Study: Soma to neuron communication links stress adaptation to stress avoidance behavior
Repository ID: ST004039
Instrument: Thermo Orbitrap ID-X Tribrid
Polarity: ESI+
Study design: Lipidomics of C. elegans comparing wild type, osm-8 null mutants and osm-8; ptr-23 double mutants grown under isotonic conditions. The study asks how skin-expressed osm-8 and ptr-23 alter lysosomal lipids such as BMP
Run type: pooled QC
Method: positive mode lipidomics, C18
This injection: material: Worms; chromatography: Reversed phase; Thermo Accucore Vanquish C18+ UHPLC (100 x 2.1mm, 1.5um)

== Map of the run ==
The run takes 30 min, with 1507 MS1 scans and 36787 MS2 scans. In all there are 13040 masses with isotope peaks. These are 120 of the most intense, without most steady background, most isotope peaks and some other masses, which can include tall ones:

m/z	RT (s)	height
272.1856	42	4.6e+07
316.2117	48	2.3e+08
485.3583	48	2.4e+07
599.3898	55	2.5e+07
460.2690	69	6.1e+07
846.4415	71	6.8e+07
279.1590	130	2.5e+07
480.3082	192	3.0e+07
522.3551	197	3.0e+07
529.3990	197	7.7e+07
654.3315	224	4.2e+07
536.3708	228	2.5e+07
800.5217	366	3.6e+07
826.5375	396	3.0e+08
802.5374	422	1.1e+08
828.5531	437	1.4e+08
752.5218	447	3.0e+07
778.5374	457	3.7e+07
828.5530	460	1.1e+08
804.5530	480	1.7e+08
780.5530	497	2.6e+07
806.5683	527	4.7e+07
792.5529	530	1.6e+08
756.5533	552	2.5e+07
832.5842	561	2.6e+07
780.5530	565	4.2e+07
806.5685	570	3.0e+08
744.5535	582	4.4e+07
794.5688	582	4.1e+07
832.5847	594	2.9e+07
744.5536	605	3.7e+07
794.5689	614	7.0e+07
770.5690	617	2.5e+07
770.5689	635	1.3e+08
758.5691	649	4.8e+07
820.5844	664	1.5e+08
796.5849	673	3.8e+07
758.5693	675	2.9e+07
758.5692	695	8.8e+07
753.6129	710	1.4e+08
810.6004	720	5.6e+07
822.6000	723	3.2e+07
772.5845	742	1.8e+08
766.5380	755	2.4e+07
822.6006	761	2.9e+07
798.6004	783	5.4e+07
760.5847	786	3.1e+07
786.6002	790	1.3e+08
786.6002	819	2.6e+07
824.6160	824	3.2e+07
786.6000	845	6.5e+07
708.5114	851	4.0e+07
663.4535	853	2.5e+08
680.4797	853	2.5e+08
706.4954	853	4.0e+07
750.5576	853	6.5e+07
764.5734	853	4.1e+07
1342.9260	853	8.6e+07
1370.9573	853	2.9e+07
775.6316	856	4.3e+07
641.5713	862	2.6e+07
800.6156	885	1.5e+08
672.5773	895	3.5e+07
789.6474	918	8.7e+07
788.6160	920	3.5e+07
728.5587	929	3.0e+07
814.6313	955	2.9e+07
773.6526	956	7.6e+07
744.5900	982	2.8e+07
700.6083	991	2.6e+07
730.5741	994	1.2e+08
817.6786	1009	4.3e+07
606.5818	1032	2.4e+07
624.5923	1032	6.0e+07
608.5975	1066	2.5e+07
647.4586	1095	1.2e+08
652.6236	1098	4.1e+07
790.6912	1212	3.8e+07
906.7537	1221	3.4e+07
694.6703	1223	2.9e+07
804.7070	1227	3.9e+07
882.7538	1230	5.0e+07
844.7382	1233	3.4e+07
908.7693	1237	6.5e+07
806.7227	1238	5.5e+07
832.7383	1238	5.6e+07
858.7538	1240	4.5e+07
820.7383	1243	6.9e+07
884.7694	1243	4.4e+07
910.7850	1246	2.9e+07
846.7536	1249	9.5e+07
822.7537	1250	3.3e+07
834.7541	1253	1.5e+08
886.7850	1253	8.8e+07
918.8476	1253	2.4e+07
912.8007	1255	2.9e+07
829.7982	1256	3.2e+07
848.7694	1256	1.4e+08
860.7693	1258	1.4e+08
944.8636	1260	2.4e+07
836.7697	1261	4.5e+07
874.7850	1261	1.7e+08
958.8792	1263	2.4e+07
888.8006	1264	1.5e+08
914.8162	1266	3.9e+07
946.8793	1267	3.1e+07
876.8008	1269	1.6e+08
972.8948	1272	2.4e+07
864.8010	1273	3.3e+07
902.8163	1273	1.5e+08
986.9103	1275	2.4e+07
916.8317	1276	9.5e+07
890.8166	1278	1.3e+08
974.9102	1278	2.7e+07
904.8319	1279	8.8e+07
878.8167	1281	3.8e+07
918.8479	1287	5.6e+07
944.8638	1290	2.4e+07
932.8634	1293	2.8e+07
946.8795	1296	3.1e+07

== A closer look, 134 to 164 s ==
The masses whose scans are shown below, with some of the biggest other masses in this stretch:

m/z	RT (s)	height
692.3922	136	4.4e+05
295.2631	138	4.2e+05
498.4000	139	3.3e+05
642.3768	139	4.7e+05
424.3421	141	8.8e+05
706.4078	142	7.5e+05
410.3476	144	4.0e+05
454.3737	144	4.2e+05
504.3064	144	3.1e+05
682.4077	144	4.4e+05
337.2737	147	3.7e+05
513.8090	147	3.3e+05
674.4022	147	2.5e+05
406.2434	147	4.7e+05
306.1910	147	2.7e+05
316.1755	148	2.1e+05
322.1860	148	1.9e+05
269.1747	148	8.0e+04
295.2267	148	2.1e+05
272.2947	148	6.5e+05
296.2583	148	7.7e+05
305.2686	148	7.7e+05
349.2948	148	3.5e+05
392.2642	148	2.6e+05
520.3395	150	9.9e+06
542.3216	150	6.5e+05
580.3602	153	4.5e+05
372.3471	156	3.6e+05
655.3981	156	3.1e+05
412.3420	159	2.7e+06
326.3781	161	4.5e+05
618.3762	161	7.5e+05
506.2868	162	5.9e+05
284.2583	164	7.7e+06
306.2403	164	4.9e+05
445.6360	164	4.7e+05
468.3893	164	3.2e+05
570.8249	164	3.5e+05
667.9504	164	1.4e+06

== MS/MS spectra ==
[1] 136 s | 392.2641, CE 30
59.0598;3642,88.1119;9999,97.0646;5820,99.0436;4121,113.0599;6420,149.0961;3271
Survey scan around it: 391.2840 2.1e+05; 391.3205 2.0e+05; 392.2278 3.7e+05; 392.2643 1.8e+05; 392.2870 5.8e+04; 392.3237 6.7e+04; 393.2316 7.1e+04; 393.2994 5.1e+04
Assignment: Tentative composition C19H38NO7+. Another ion of the same compound would help confirm this. The spectrum may be mixed.
Peak assignments:
- m/z 88.1119 C5H14N+
- m/z 97.0646 C6H9O+
- m/z 99.0436 C5H7O2+
- m/z 113.0599 C6H9O2+
- m/z 149.0961 C10H13O+

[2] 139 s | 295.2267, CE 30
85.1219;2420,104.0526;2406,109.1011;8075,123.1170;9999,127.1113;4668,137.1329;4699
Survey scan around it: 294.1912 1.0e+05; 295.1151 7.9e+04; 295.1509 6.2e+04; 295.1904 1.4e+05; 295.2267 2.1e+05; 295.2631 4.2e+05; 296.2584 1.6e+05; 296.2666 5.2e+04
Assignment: The ion is C18H31O3+.
Peak assignments:
- m/z 109.1011 C8H13+ loss of C10H18O3
- m/z 123.1170 C9H15+ loss of C9H16O3
- m/z 127.1113 C8H15O+ loss of C10H16O2
- m/z 137.1329 C10H17+ loss of C8H14O3

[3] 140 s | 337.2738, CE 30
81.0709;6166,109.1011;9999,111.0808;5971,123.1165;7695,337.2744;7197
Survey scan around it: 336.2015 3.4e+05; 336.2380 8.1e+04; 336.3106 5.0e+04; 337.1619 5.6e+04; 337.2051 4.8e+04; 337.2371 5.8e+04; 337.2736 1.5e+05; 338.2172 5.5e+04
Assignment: The ion is C21H37O3+.
Structure candidates, most likely first:
- 0.25 Rioprostil, CCCCC(C)(O)CC=CC1C(O)CC(=O)C1CCCCCCCO as [M+H-H2O]+
- 0.05 CC(C)=CCCC(C)=CCCC1(CO)CCCC12OCCC2CO as [M+H]+
- 0.70 none of these
Peak assignments:
- m/z 109.1011 C8H13+
- m/z 111.0808 C7H11O+
- m/z 123.1165 C9H15+
- m/z 337.2744 C21H37O3+ (precursor)

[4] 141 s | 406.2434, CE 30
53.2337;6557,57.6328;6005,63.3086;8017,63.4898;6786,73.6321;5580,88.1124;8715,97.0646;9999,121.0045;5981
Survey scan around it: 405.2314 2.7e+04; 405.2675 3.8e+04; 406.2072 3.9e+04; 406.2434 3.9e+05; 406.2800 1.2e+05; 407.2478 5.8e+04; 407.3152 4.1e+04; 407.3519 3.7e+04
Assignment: Tentative composition C19H36NO8+. A better scan would help confirm this. Some main peaks are unassigned, so the spectrum may be mixed.

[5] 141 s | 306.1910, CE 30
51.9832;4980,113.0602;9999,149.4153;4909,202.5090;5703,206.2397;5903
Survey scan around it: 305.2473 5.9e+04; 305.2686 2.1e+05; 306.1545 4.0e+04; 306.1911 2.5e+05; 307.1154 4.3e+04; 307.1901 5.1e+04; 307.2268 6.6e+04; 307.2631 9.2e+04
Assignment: The ion is C14H28NO6+. A better scan would help confirm this. Some main peaks are unassigned, so the spectrum may be mixed.

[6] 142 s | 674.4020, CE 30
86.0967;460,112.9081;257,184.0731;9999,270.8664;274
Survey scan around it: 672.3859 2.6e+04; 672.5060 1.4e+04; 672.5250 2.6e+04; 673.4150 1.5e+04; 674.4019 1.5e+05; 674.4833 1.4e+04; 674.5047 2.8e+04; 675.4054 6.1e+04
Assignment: Likely the lipid PS 28:3 (C34H60NO10P, [M+H]+). A better scan would help confirm this.
Peak assignments:
- m/z 86.0967 C5H12N+
- m/z 184.0731 C5H15NO4P+

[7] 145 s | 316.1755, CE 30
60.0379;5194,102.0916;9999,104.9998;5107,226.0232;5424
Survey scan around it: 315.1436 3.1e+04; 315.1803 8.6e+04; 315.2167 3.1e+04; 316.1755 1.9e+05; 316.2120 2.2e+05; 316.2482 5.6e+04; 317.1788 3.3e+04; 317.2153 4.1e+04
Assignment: Tentative composition C15H26NO6+. A better scan would help confirm this. The spectrum may be mixed.

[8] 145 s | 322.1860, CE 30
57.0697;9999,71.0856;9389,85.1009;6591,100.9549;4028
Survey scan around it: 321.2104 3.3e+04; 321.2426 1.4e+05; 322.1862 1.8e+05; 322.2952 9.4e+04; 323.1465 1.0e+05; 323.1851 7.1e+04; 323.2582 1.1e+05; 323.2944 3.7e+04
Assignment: Tentative composition C14H28NO7+. Another ion of the same compound would help confirm this.
Peak assignments:
- m/z 57.0697 C4H9+
- m/z 71.0856 C5H11+
- m/z 85.1009 C6H13+

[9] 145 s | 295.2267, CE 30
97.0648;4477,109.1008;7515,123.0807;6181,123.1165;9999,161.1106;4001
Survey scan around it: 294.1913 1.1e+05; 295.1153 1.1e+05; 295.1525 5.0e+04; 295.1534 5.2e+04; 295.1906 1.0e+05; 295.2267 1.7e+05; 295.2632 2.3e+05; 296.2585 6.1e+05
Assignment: The ion is C18H31O3+.
Structure candidates for C18H30O3 [M+H]+, most likely first:
- 0.18 CCCCC(C)CC1(CC)C=C(CC)C(=CC(=O)OC)O1
- 0.05 CCCCC(=O)OC(C)CCC1=C(C)C(=O)CCC1(C)C
- 0.04 colneleic acid, CCCCCC=CC=COC=CCCCCCCC(=O)O
- 0.73 none of these
Peak assignments:
- m/z 97.0648 C6H9O+ loss of C12H22O2
- m/z 109.1008 C8H13+ loss of C10H18O3
- m/z 123.0807 C8H11O+ loss of C10H20O2
- m/z 123.1165 C9H15+ loss of C9H16O3

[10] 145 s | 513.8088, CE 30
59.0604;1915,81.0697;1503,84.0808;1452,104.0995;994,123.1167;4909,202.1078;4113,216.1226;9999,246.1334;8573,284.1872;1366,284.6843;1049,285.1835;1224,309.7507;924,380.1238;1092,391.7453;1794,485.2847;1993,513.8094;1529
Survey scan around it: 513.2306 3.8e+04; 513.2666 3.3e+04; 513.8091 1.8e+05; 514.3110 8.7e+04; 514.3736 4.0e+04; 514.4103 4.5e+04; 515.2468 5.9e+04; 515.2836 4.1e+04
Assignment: Small ions: 123.1167 C9H15+, 84.0808 C5H10N+, 81.0697 C6H9+, 59.0604 C2H7N2+. The spectrum may be mixed.

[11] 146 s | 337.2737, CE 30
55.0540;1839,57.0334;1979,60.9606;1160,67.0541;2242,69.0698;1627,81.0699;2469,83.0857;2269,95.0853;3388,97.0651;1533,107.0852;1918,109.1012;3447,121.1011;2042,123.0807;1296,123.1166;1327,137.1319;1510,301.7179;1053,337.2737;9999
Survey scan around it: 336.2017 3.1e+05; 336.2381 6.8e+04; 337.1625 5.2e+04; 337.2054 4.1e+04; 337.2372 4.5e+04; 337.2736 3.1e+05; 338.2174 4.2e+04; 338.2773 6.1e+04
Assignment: The ion is C21H37O3+.
Peak assignments:
- m/z 55.0540 C4H7+
- m/z 57.0334 C3H5O+
- m/z 67.0541 C5H7+
- m/z 69.0698 C5H9+
- m/z 81.0699 C6H9+
- m/z 83.0857 C6H11+
- m/z 95.0853 C7H11+
- m/z 97.0651 C6H9O+
- m/z 107.0852 C8H11+
- m/z 109.1012 C8H13+
- m/z 121.1011 C9H13+
- m/z 123.0807 C8H11O+
- m/z 123.1166 C9H15+
- m/z 137.1319 C10H17+
- m/z 337.2737 C21H37O3+ (precursor)

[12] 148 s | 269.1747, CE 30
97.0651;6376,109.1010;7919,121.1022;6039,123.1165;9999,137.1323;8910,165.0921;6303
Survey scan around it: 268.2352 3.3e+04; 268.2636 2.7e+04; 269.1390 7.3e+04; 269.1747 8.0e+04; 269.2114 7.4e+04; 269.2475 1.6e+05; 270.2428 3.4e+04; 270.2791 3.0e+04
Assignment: The ion is C15H25O4+.
Peak assignments:
- m/z 97.0651 C6H9O+ loss of C9H16O3
- m/z 109.1010 C8H13+ loss of C7H12O4
- m/z 123.1165 C9H15+ loss of C6H10O4
- m/z 137.1323 C10H17+ loss of C5H8O4

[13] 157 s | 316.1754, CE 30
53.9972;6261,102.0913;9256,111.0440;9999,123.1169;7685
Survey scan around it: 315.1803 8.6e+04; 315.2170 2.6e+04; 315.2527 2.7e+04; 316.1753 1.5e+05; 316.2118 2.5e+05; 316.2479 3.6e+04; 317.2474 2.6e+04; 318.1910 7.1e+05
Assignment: The ion is C15H26NO6+.
Peak assignments:
- m/z 53.9972 C2NO+
- m/z 102.0913 C5H12NO+
- m/z 111.0440 C6H7O2+
- m/z 123.1169 C9H15+ loss of C6H11NO6

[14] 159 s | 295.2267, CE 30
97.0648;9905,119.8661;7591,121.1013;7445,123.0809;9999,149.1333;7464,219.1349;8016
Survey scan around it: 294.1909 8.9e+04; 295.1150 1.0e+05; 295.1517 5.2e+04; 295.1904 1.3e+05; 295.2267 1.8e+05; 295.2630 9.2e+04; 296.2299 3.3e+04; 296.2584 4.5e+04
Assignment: Tentative composition C18H31O3+. The spectrum may be mixed.
Structure candidates for C18H30O3 [M+H]+, most likely first:
- 0.16 CCOC1OC2(OC)CCC3=CCCC(C)C3(C)C2C1C
- 0.84 none of these
Peak assignments:
- m/z 97.0648 C6H9O+ loss of C12H22O2
- m/z 121.1013 C9H13+ loss of C9H18O3
- m/z 123.0809 C8H11O+ loss of C10H20O2

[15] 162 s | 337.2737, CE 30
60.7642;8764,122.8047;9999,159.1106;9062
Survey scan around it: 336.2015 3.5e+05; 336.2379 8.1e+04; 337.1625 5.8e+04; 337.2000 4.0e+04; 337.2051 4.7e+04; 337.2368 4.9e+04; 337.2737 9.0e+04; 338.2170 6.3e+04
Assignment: Tentative composition C21H37O3+. May be an in-source fragment. Some main peaks are unassigned, so the spectrum may be mixed. The spectrum may be mixed.

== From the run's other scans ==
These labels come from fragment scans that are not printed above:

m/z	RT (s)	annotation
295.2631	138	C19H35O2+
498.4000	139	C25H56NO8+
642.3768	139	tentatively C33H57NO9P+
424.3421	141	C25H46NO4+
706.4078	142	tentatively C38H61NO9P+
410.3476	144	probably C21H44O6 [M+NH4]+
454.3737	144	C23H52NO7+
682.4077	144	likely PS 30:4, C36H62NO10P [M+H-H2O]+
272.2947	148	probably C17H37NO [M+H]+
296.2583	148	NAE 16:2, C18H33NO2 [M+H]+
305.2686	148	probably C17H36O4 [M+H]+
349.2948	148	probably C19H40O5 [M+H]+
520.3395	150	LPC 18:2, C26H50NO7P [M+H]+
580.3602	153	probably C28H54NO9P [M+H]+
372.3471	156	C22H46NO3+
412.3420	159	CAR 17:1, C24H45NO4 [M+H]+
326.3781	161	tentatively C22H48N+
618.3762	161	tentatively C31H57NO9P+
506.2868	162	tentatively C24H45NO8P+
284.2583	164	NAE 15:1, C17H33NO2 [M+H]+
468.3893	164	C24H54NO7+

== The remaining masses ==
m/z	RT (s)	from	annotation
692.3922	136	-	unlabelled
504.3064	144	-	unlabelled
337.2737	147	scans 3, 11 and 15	C21H37O3+
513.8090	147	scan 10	unlabelled
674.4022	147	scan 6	likely PS 28:3, C34H60NO10P [M+H]+
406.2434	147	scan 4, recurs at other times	tentatively C19H36NO8+ (the spectrum may be mixed) (perhaps background, or a peak's tail)
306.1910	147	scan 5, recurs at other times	probably C14H28NO6+ (the spectrum may be mixed) (perhaps background, or a peak's tail)
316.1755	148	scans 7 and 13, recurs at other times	tentatively C15H26NO6+ (the spectrum may be mixed) (perhaps background, or a peak's tail)
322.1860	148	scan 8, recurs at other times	tentatively C14H28NO7+ (perhaps background, or a peak's tail)
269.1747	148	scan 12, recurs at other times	C15H25O4+ (perhaps background, or a peak's tail)
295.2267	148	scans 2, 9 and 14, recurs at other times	C18H31O3+ (perhaps background, or a peak's tail)
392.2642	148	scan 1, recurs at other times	tentatively C19H38NO7+ (the spectrum may be mixed) (perhaps background, or a peak's tail)
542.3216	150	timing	probably [M+Na]+ of the molecule that gives 520.3395 (LPC 18:2)
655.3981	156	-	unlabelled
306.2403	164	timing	probably [M+Na]+ of the molecule that gives 284.2583 (NAE 15:1)
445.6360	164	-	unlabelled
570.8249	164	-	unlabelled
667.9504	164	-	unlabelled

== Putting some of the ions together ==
- At 150 s, 2 masses probably come from one molecule, LPC 18:2 (C26H50NO7P): 520.3395 [M+H]+ and 542.3216 [M+Na]+.
- At 164 s, 2 masses probably come from one molecule, NAE 15:1 (C17H33NO2): 284.2583 [M+H]+ and 306.2403 [M+Na]+.